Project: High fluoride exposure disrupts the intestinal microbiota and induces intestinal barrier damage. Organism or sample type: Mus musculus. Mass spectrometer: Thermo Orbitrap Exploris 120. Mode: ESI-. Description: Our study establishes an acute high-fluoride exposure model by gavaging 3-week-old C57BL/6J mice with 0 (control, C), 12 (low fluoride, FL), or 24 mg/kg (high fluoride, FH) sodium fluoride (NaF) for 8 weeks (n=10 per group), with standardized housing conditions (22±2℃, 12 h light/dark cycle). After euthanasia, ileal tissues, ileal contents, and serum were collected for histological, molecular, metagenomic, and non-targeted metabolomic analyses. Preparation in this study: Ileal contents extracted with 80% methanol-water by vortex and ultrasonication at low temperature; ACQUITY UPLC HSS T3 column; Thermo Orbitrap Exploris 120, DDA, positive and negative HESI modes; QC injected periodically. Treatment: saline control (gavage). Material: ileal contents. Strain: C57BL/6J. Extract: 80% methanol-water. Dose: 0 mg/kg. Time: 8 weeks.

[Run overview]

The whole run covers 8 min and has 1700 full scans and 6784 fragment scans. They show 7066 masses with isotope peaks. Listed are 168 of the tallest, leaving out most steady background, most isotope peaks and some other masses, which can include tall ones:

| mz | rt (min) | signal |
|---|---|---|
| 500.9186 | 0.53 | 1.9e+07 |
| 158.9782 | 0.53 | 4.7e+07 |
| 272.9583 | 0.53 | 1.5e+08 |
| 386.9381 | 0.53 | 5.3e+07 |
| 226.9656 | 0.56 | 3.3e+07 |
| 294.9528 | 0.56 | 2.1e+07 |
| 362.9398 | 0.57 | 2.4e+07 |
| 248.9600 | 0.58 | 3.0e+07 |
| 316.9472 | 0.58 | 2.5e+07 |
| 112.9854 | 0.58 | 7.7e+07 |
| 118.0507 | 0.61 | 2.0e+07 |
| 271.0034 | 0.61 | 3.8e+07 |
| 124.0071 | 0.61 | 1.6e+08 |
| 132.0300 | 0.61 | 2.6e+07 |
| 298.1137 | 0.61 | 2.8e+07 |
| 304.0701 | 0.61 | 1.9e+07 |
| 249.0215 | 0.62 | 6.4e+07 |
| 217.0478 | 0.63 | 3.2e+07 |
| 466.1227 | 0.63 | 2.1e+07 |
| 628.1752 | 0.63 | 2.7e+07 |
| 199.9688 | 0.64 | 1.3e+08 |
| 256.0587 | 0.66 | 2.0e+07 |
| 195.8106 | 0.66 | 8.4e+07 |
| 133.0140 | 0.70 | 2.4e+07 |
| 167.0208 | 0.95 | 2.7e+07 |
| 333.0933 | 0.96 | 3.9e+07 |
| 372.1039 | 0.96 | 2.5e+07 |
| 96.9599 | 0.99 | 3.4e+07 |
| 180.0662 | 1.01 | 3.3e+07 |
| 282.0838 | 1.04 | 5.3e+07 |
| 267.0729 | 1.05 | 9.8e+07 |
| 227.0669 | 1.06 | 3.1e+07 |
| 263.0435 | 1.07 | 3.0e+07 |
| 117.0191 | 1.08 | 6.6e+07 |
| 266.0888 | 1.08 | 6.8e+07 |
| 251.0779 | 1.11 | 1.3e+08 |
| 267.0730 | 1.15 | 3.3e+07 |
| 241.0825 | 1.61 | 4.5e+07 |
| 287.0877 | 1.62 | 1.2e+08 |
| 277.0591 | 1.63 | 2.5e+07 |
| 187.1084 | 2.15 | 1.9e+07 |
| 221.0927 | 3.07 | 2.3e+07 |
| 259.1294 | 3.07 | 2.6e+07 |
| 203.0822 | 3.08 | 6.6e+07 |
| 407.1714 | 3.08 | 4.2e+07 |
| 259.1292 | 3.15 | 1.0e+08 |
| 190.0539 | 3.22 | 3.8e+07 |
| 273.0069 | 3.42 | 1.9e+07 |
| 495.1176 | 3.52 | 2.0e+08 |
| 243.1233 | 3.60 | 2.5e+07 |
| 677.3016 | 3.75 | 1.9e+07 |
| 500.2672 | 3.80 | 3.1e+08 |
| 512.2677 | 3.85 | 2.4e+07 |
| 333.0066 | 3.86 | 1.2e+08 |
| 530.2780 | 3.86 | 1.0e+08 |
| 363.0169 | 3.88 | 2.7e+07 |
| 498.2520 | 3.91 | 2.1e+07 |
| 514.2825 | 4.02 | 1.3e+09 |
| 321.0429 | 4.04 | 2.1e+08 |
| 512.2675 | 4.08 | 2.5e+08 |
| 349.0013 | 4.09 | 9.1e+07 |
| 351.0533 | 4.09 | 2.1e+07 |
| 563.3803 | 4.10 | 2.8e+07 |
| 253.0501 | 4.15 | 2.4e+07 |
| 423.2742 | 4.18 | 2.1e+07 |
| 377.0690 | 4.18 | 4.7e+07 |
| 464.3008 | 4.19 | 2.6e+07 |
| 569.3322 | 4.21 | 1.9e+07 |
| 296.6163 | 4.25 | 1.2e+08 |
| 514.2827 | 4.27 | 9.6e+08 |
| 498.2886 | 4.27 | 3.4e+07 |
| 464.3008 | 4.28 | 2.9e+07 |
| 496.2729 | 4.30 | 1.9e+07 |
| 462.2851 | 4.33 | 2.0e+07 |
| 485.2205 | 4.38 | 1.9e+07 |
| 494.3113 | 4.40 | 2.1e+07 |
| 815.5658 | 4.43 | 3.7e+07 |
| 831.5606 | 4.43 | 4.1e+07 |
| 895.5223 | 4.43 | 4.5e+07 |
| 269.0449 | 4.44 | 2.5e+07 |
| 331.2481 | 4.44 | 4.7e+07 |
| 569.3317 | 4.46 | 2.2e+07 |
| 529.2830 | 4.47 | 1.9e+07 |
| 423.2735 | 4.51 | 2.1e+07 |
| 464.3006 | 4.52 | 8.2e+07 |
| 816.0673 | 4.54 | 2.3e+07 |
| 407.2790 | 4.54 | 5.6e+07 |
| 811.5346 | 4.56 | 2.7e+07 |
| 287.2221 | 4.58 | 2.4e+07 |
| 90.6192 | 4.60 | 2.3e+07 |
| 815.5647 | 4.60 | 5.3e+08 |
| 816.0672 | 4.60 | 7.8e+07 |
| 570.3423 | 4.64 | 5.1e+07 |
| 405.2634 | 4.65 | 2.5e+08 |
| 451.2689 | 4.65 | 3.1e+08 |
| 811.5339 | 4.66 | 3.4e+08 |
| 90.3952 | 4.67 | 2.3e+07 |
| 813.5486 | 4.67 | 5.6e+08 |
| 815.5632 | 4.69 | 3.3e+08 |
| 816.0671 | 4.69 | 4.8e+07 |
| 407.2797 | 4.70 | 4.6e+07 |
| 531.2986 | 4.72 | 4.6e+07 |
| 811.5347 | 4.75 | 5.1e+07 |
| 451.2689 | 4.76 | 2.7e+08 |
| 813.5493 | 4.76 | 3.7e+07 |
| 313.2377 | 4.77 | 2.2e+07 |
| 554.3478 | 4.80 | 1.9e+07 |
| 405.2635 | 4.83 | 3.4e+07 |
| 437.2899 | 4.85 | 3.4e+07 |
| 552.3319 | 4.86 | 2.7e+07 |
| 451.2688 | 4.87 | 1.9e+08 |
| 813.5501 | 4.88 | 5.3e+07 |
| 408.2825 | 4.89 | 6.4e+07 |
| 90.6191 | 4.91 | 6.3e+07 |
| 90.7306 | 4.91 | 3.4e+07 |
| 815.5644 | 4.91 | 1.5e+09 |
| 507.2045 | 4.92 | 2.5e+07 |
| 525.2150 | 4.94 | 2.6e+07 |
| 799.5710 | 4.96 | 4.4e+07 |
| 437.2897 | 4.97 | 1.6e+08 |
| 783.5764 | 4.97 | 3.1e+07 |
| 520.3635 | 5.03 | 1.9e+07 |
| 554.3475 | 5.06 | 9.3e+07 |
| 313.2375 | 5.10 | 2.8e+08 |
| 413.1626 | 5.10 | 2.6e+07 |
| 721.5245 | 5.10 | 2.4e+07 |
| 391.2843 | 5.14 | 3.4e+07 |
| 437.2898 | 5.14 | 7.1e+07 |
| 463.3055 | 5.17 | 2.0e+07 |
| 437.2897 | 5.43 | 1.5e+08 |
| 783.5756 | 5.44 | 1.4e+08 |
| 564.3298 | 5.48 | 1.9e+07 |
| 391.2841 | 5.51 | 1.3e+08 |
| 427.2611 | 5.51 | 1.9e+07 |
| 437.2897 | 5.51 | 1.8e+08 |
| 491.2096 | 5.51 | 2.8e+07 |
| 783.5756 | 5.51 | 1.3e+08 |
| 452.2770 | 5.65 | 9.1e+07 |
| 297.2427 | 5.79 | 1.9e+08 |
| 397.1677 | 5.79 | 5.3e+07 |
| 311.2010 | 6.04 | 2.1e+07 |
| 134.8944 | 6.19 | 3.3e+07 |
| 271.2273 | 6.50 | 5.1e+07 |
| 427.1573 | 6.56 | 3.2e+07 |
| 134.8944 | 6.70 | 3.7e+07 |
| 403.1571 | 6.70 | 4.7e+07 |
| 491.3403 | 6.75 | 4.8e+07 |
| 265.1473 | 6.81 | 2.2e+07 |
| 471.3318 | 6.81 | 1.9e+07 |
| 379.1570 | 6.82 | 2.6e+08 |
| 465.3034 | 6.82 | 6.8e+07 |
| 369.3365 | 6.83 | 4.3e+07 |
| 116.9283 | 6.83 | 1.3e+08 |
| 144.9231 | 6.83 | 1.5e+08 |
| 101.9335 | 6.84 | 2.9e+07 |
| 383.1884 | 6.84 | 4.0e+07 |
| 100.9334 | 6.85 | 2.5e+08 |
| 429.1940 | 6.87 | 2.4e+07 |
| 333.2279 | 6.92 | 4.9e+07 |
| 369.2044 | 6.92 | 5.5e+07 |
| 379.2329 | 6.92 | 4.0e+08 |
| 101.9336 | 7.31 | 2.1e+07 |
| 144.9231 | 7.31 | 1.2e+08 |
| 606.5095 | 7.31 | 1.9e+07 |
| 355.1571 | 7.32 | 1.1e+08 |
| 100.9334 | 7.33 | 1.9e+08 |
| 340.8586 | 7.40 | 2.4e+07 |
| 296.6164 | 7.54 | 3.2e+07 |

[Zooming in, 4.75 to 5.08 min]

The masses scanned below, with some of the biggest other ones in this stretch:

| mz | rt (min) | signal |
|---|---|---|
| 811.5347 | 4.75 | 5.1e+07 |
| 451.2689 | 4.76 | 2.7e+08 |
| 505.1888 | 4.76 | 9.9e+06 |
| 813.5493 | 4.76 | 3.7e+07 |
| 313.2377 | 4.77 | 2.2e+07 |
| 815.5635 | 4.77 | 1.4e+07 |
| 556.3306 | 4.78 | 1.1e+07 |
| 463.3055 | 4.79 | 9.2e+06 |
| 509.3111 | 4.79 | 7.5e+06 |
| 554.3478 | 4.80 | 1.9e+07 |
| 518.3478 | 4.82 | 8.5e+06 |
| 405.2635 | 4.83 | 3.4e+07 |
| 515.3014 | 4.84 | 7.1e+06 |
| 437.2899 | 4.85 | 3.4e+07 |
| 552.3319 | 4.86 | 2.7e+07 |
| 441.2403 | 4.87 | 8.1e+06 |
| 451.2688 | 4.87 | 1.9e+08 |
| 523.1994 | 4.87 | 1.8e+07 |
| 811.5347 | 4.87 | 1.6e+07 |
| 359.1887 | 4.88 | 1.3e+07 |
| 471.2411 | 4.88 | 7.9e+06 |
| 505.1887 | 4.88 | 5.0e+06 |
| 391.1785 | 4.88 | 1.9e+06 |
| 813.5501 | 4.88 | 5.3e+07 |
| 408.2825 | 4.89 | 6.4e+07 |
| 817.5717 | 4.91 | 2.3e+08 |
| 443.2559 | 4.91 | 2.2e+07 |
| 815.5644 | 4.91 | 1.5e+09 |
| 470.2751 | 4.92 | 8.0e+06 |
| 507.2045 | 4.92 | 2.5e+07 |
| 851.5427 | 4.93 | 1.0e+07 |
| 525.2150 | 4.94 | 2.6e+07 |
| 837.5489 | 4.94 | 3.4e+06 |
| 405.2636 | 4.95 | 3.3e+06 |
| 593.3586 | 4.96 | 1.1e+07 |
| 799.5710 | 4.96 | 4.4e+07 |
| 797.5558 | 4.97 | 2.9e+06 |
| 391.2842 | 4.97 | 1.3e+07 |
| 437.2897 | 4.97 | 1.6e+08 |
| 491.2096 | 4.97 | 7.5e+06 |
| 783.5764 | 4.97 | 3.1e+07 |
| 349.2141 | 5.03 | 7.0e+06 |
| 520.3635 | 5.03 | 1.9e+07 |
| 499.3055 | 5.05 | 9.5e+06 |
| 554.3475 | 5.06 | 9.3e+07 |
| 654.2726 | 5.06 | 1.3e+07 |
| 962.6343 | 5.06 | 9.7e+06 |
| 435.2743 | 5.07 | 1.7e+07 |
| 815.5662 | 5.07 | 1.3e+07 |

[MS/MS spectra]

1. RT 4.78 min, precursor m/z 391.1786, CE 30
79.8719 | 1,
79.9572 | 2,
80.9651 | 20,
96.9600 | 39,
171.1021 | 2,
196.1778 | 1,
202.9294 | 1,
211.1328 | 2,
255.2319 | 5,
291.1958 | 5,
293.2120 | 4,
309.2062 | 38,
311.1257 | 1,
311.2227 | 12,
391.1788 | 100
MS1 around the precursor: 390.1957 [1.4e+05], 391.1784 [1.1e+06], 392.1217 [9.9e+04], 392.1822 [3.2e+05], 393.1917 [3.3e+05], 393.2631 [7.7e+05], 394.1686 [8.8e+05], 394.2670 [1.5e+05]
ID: The ion is C18H31O7S-. Estimated probability 0.97.
Fragment ions: 391.1788 C18H31O7S- (precursor) | 311.2227 C18H31O4- (loss of SO3) | 309.2062 C18H29O4- (loss of H2O3S) | 293.2120 C18H29O3- (loss of H2O4S) | 291.1958 C18H27O3- | 255.2319 C16H31O2- | 211.1328 C12H19O3- | 96.9600 HO4S- | 80.9651 HO3S-

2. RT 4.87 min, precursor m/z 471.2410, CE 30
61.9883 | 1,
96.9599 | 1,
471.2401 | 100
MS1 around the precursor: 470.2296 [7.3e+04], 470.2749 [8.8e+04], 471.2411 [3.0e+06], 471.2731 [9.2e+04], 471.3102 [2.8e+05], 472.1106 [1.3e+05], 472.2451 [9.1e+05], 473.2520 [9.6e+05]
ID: The ion is C24H39O7S-. Estimated probability 1.00.
Fragment ions: 471.2401 C24H39O7S- (precursor) | 96.9599 HO4S-

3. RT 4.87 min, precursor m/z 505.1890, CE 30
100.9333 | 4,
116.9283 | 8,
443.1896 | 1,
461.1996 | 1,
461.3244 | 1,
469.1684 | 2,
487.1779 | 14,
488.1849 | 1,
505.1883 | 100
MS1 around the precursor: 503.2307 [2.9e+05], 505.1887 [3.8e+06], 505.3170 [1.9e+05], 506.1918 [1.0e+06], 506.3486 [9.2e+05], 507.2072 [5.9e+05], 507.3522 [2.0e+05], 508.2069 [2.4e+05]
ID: Neutral losses: H2O to 487.1779, 2 H2O to 469.1684. No formula scored well. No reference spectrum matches.

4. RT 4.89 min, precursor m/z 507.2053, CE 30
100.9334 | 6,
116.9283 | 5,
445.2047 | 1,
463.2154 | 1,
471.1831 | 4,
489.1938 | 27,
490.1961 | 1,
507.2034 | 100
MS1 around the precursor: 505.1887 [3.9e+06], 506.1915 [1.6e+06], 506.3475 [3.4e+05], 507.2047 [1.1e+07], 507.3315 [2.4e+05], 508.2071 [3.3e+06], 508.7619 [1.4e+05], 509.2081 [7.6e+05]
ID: Neutral losses: H2O to 489.1938, 2 H2O to 471.1831. Tentative formulas, best first: C26H35O8S-, score 0.17. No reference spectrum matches.

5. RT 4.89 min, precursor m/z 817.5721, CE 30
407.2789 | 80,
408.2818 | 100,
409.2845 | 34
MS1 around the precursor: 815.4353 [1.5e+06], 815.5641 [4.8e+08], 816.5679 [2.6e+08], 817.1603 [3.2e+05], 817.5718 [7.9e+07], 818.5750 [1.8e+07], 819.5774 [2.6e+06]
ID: The ion is C48H79O10-. What was isolated is the M+2 isotope of that ion. Estimated probability 0.95.

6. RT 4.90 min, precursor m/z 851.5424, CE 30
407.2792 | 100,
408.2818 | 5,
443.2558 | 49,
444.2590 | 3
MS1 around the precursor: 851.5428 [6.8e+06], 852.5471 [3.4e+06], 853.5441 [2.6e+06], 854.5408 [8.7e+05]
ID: The ion is C48H80ClO10-. This ion alone may not settle the call. Estimated probability 0.96.
Fragment ions: 443.2558 C24H40ClO5- | 407.2792 C24H39O5-

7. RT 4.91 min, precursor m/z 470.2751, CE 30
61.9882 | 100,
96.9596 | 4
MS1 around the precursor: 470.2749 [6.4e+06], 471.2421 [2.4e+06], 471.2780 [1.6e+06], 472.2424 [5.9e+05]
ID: Ion formula probably C24H40NO8-. Estimated probability 0.81.

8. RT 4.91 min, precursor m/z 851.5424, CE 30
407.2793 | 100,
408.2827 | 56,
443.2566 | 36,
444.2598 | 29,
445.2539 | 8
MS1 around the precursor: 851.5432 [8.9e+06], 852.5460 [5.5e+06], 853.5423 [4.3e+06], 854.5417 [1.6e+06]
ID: The ion is C48H80ClO10-. This ion alone may not settle the call. Estimated probability 0.96.
Fragment ions: 445.2539 C33H33O- | 443.2566 C24H40ClO5- | 408.2827 C31H36-• | 407.2793 C24H39O5-

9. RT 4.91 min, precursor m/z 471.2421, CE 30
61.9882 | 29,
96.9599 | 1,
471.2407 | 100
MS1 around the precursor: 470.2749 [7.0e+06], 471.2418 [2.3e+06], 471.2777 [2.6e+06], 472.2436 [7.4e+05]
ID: The ion is C24H39O7S-. A better scan would help confirm this. The spectrum may be mixed.

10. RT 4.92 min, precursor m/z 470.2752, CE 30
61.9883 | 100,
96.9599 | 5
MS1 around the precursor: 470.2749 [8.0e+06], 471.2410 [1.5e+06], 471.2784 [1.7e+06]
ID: Ion formula probably C24H40NO8-. Estimated probability 0.81.

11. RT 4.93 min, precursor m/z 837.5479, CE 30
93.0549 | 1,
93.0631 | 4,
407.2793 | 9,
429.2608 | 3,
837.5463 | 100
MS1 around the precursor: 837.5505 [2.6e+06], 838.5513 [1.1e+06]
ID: Appears at about the same time as scan 6, and the two masses fit one molecule, C48H80O10, as [M+Cl]- there and [M+Na-2H]- here. So this ion is probably C48H78NaO10-.
Fragment ions: 837.5463 C48H78NaO10- (precursor) | 429.2608 C24H38NaO5- | 407.2793 C24H39O5- | 93.0549 C3H9O3-

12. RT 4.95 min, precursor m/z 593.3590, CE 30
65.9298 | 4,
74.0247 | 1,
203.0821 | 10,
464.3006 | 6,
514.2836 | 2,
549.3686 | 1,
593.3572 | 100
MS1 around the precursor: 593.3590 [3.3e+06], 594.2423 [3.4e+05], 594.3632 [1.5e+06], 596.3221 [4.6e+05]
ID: Trp-CA, CC(CCC(=O)NC(Cc1c[nH]c2ccccc12)C(=O)O)C1CCC2C3C(O)CC4CC(O)CCC4(C)C3CC(O)C12C or a close isomer (C35H50N2O6, [M-H]-). Estimated probability 0.91.
Possible structures for C35H50N2O6 [M-H]- (probability): Trp-CA, CC(CCC(=O)NC(Cc1c[nH]c2ccccc12)C(=O)O)C1CCC2C3C(O)CC4CC(O)CCC4(C)C3CC(O)C12C: 0.20 | CC(CCC(=O)n1cc(CC(N)C(=O)O)c2ccccc21)C1CCC2C3C(O)CC4CC(O)CCC4(C)C3CC(O)C12C: 0.04 | CC(CCC(=O)NC(Cc1c[nH]c2ccccc12)C(=O)O)C1C(O)CC2C3C(O)CC4CC(O)CCC4(C)C3CCC21C (in silico): 0.03 | something else: 0.73
Fragment ions: 593.3572 C35H49N2O6- (precursor) | 549.3686 C34H49N2O4- (loss of CO2) | 514.2836 C32H38N2O4-• | 464.3006 C26H42NO6- | 203.0821 C11H11N2O2- | 74.0247 C2H4NO2-

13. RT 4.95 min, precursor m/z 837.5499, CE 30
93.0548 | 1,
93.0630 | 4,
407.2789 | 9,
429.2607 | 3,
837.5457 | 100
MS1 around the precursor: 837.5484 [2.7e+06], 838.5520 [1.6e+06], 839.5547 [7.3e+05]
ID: Comes out with scan 6, and the two masses fit one molecule, C48H80O10, as [M+Cl]- there and [M+Na-2H]- here. So this ion is probably C48H78NaO10-.
Fragment ions: 837.5457 C48H78NaO10- (precursor) | 429.2607 C24H38NaO5- | 407.2789 C24H39O5- | 93.0548 C3H9O3-

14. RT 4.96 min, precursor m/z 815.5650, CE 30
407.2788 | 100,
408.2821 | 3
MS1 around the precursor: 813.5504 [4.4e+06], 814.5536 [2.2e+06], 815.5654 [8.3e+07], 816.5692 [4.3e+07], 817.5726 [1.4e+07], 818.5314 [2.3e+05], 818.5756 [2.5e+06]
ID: Comes out with scan 6, and together they fit one molecule, C48H80O10, as [M+Cl]- there and [M-H]- here. The ion is then C48H79O10-.
Fragment ions: 407.2788 C24H39O5-

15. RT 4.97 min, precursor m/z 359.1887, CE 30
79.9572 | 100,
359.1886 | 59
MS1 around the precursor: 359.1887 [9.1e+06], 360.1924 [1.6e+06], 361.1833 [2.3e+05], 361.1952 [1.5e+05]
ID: Ion formula probably C18H31O5S-. Estimated probability 0.67.
Possible structures for C18H32O5S [M-H]- (probability): 12-sulfooctadeca-9,12-dienoic acid, CCCCCC=C(CC=CCCCCCCCC(=O)O)S(=O)(=O)O: 0.18 | 2-sulfooctadeca-9,12-dienoic acid, CCCCCC=CCC=CCCCCCCC(C(=O)O)S(=O)(=O)O: 0.05 | something else: 0.77

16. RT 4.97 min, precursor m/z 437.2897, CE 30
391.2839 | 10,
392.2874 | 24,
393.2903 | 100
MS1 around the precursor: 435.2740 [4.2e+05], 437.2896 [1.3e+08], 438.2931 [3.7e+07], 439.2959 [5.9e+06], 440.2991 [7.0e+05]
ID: Ion formula probably C25H41O6-. Much of the strong signal is not assigned to this ion.

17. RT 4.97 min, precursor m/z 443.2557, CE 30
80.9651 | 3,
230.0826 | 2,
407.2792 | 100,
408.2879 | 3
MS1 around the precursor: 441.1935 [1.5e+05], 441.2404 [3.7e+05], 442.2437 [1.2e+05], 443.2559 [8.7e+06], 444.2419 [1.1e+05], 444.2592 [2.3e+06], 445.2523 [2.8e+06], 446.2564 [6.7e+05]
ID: Ion formula probably C24H40ClO5-. Estimated probability 0.52.
Possible structures for C24H40O5 [M+Cl]- (probability): cholic acid, CC(CCC(=O)O)C1CCC2C3C(O)CC4CC(O)CCC4(C)C3CC(O)C12C: 0.22 | Muricholic acid, CC(CCC(=O)O)C1CCC2C3C(O)C(O)C4CC(O)CCC4(C)C3CCC12C: 0.04 | 1,3,12-Trihydroxycholan-24-oic acid, CC(CCC(=O)O)C1CCC2C3CCC4CC(O)CC(O)C4(C)C3CC(O)C12C: 0.04 | something else: 0.70
Fragment ions: 407.2792 C24H39O5- (loss of HCl)

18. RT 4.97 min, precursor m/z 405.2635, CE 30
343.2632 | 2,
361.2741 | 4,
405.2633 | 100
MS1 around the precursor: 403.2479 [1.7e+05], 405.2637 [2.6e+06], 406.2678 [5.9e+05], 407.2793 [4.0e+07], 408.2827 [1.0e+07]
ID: Likely formula C24H38O5 ([M-H]-, ion C24H37O5-). Estimated probability 0.97.
Possible structures for C24H38O5 [M-H]- (probability): 3-Dehydrocholic acid, CC(CCC(=O)O)C1CCC2C3C(O)CC4CC(=O)CCC4(C)C3CC(O)C12C: 0.09 | CC12CCC3C(CCC4CC(O)CCC43C)C1CCC2CCC(C(=O)O)C(=O)O: 0.05 | 3alpha,12beta-Dihydroxy-11-oxo-5beta-cholan-24-oic Acid, CC(CCC(=O)O)C1CCC2C3CCC4CC(O)CCC4(C)C3C(=O)C(O)C12C: 0.05 | 6beta,12alpha-Dihydroxy-3-oxo-5beta-cholan-24-oic Acid, CC(CCC(=O)O)C1CCC2C3CC(O)C4CC(=O)CCC4(C)C3CC(O)C12C: 0.04 | something else: 0.77
Fragment ions: 405.2633 C24H37O5- (precursor) | 361.2741 C23H37O3- (loss of CO2) | 343.2632 C23H35O2- (loss of CH2O3)

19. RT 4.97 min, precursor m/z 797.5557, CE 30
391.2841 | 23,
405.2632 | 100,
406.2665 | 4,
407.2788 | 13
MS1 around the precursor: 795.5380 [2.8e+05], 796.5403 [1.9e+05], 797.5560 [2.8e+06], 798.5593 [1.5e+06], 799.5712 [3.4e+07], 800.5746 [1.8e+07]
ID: Ion formula probably C48H77O9-. Estimated probability 0.54.
Fragment ions: 407.2788 C24H39O5- | 405.2632 C24H37O5- | 391.2841 C24H39O4-

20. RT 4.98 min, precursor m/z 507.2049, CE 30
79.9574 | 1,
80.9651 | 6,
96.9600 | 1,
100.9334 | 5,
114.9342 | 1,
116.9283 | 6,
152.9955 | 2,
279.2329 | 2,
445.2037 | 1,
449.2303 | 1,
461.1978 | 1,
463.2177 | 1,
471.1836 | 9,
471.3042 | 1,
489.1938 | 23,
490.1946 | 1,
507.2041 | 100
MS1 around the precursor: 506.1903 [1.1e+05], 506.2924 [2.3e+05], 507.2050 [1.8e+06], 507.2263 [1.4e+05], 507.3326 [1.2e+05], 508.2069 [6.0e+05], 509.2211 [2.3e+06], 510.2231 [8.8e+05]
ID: Neutral losses: H2O to 489.1938, 2 H2O to 471.1836. Tentative formulas, best first: C26H35O8S-, score 0.40. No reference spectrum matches.

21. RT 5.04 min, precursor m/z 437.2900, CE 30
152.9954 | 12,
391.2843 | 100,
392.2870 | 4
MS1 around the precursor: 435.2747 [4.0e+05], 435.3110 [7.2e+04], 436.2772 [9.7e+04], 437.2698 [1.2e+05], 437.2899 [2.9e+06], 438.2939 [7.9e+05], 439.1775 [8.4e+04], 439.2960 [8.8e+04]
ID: The ion is C25H41O6-. Estimated probability 1.00.
Fragment ions: 391.2843 C24H39O4- (loss of CH2O2)

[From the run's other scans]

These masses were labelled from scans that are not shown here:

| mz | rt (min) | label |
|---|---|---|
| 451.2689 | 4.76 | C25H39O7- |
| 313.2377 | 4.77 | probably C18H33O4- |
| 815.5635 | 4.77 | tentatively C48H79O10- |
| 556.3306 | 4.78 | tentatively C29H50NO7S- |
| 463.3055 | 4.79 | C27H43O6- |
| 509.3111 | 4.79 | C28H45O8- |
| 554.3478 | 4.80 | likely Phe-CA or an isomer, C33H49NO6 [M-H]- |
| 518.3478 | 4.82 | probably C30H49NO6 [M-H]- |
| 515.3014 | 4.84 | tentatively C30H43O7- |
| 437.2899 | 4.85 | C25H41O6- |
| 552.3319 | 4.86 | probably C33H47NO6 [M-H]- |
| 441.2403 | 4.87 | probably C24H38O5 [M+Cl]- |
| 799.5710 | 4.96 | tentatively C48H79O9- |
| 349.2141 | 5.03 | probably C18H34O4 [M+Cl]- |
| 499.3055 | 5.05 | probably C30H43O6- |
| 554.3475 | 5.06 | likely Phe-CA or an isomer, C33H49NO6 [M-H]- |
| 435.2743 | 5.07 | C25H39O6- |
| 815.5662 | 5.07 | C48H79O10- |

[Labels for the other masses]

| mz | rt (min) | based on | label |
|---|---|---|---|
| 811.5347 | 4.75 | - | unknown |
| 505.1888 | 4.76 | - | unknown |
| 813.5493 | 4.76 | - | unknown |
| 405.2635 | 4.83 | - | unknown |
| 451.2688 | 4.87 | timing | probably [M+HCOO]- of the molecule that gives 441.2403 (C24H38O5) |
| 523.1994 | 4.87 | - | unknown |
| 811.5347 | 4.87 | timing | probably [2M-H]- of the molecule that gives 441.2403 (C24H38O5) |
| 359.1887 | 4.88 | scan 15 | tentatively C18H31O5S- |
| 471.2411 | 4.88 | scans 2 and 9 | C24H39O7S- |
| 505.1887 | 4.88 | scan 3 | unknown |
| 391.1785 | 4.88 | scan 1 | C18H31O7S- |
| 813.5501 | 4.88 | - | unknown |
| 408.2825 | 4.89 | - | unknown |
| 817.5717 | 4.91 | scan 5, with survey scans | probably an isotope peak of 815.5644 |
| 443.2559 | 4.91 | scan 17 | tentatively C24H40ClO5-, which with 470.2751 and 815.5644 fits [M+Cl]- of C24H40O5 |
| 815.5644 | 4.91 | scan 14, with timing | probably [2M-H]- of the molecule that gives 443.2559 (tentatively C24H40O5) |
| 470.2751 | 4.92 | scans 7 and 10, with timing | probably [M+NO3]- of the molecule that gives 443.2559 (tentatively C24H40O5) |
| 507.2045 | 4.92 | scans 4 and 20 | unknown |
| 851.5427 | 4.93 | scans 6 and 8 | probably C48H80ClO10-, which with 837.5489 fits [M+Cl]- of C48H80O10 |
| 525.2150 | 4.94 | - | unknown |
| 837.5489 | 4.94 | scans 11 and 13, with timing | probably [M+Na-2H]- of the molecule that gives 851.5427 (C48H80O10) |
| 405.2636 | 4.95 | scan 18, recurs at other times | probably C24H38O5 [M-H]- (perhaps background, or a peak's tail) |
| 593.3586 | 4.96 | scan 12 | Trp-CA or an isomer, C35H50N2O6 [M-H]- |
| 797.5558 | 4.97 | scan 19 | tentatively C48H77O9- |
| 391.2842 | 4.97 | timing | probably [M-H]- of the molecule that gives 437.2897 (tentatively C24H40O4) |
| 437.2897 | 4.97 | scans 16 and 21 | tentatively C25H41O6- (the spectrum may be mixed), which with 391.2842 and 783.5764 fits [M+HCOO]- of C24H40O4 |
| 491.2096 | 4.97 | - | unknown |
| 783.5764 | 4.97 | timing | probably [2M-H]- of the molecule that gives 437.2897 (tentatively C24H40O4) |
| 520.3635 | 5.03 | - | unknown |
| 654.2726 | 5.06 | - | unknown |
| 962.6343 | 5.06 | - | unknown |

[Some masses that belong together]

- At 4.87 min, 3 masses probably come from one molecule, C24H38O5: 441.2403 [M+Cl]-, 451.2688 [M+HCOO]- and 811.5347 [2M-H]-.
- At 4.91 min, 3 masses probably come from one molecule, C24H40O5: 443.2559 [M+Cl]-, 470.2751 [M+NO3]- and 815.5644 [2M-H]-.
- At 4.93 min, 2 masses probably come from one molecule, C48H80O10: 851.5427 [M+Cl]- and 837.5489 [M+Na-2H]-.
- At 4.97 min, 3 masses probably come from one molecule, C24H40O4: 437.2897 [M+HCOO]-, 391.2842 [M-H]- and 783.5764 [2M-H]-.